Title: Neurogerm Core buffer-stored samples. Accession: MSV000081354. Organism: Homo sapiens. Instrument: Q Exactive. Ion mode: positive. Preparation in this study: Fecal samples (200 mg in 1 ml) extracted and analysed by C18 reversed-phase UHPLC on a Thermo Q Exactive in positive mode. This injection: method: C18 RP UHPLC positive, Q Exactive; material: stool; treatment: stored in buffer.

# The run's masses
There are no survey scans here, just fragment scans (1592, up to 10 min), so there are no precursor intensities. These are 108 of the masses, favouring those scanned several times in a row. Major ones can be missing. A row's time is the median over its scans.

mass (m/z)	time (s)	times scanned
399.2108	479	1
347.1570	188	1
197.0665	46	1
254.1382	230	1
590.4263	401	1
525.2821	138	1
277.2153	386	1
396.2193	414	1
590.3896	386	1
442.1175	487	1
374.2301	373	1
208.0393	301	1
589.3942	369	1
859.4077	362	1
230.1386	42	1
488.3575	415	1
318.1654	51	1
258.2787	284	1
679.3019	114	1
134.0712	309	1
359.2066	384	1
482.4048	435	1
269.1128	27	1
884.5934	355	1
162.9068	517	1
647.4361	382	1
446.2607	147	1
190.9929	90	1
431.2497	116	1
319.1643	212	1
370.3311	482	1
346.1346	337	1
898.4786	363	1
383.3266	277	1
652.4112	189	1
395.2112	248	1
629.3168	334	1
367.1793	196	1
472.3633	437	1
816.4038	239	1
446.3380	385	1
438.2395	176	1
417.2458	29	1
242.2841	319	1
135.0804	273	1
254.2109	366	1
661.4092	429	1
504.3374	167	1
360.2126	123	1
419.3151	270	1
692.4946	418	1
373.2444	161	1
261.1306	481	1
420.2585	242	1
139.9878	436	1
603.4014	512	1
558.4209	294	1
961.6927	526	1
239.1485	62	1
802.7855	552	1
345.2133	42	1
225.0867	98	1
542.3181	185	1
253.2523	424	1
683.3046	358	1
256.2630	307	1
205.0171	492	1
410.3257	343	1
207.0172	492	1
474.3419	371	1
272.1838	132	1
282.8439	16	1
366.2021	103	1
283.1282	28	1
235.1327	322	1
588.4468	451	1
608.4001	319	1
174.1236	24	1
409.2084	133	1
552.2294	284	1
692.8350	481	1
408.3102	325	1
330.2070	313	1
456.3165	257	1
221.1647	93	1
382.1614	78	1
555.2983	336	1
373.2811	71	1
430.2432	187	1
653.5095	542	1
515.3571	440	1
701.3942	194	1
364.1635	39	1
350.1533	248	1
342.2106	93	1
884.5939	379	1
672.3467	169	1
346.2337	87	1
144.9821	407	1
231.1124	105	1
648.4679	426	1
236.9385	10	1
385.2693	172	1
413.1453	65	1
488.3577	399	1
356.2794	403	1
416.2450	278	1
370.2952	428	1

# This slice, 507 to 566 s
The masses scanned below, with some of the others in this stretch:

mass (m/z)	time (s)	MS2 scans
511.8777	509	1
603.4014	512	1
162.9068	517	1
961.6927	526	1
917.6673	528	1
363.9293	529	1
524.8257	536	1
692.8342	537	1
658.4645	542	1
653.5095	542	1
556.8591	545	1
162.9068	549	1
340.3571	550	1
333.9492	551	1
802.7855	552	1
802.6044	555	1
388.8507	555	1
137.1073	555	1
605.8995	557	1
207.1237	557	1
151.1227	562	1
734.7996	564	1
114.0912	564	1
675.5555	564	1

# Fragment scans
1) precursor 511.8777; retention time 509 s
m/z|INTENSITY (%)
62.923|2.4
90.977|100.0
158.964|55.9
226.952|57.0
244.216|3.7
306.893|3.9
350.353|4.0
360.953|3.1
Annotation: Likely salt cluster ion: C6H9NO14Na5K2+. Confidence 0.59.

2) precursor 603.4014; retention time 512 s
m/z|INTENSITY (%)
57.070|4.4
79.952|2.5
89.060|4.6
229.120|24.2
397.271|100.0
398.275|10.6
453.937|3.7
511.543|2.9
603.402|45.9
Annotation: Ion formula probably C37H56NaO5+. Confidence 0.63.
Fragment ions:
57.070 C4H9+
229.120 C13H18NaO2+
397.271 C24H38NaO3+
603.402 C37H56NaO5+ precursor

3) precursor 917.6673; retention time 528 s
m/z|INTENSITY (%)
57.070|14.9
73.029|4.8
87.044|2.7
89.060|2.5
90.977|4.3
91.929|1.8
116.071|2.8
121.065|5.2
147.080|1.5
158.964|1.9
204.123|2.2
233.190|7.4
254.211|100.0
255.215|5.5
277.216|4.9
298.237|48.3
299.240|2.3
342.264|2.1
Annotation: Fragments with one fitting formula: 121.065 C8H9O+, 57.070 C4H9+. Formula: undetermined. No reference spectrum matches.

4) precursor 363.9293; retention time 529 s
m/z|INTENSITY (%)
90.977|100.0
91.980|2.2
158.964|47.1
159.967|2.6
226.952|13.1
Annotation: Likely inorganic or metal-containing ion. Confidence 0.80.

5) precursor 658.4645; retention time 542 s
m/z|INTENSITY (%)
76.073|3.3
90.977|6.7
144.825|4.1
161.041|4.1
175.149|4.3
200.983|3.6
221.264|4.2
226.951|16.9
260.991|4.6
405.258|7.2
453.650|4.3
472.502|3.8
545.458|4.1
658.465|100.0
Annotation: Ion formula C37H65NNaO7+; adduct and structure open. This ion alone may not settle the call.

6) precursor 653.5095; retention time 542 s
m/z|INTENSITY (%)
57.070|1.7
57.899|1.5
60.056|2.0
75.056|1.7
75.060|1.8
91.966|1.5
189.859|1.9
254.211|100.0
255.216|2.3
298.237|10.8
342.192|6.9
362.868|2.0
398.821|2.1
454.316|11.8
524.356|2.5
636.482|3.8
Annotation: Ion C37H69N2O7+, likely [M+NH4]+ of C37H65NO7; structure open. Confidence 0.87. Likely class: Carboxylic acids and derivatives.
Candidates for C37H65NO7 [M+NH4]+, with the chance of each:
CCCCCCCCCCCC(=O)N(C)CC(=O)OCCOCCOCCOCCOc1ccc(C(C)(C)CC(C)(C)C)cc1 (in silico) (0.18)
not listed (0.82)
Fragment ions:
254.211 C15H28NO2+
298.237 C17H32NO3+
342.192 C17H28NO6+
454.316 C25H44NO6+

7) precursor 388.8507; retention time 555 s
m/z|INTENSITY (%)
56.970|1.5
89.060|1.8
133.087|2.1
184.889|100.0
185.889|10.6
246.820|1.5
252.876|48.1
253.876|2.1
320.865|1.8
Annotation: Likely inorganic or metal-containing ion. Confidence 0.80.

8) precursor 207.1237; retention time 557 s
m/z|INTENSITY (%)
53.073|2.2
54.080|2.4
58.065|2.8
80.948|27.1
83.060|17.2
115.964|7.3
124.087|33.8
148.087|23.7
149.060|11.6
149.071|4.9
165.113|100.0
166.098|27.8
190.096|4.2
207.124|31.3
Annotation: Ion formula C10H15N4O+; adduct and structure open. Confidence 1.00.
Fragment ions:
83.060 C4H7N2+
124.087 C6H10N3+ (C4H5NO lost)
148.087 C8H10N3+ (C2H5NO lost)
149.071 C8H9N2O+ (C2H6N2 lost)
165.113 C8H13N4+ (C2H2O lost)
166.098 C8H12N3O+ (C2H3N lost)
207.124 C10H15N4O+ precursor

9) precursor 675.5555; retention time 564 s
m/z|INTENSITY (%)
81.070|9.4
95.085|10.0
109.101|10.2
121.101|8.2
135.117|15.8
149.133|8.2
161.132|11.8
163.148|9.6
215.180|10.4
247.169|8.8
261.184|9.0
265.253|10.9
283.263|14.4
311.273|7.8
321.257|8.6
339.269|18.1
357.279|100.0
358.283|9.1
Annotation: Ion formula C42H75O6+; adduct and structure open. Confidence 0.90. Likely class: Steroids and steroid derivatives.
Fragment ions:
81.070 C6H9+
95.085 C7H11+
109.101 C8H13+
121.101 C9H13+
135.117 C10H15+
149.133 C11H17+
161.132 C12H17+
163.148 C12H19+
215.180 C16H23+
247.169 C16H23O2+
261.184 C17H25O2+
265.253 C18H33O+
283.263 C18H35O2+
311.273 C23H35+
321.257 C24H33+
339.269 C24H35O+
357.279 C24H37O2+

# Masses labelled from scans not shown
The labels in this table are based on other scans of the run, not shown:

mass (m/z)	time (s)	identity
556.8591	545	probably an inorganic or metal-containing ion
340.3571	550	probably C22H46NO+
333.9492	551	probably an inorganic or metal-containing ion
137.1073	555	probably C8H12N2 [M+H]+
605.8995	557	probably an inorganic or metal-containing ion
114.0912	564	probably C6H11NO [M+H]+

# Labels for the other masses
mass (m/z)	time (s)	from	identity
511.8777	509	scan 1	probably a salt cluster ion
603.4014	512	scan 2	tentatively C37H56NaO5+
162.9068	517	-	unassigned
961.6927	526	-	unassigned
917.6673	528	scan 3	unassigned
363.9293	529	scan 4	probably an inorganic or metal-containing ion
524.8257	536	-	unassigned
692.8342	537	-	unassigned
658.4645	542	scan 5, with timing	probably [M+Na]+ of the molecule that gives 653.5095 (C37H65NO7)
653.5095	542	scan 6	probably C37H65NO7 [M+NH4]+
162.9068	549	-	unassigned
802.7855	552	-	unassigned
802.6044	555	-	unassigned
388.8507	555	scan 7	probably an inorganic or metal-containing ion
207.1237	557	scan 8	C10H15N4O+
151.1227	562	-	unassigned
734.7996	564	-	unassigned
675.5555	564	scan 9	C42H75O6+

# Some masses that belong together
- At 542 s, 2 masses probably come from one molecule, C37H65NO7: 653.5095 [M+NH4]+ and 658.4645 [M+Na]+.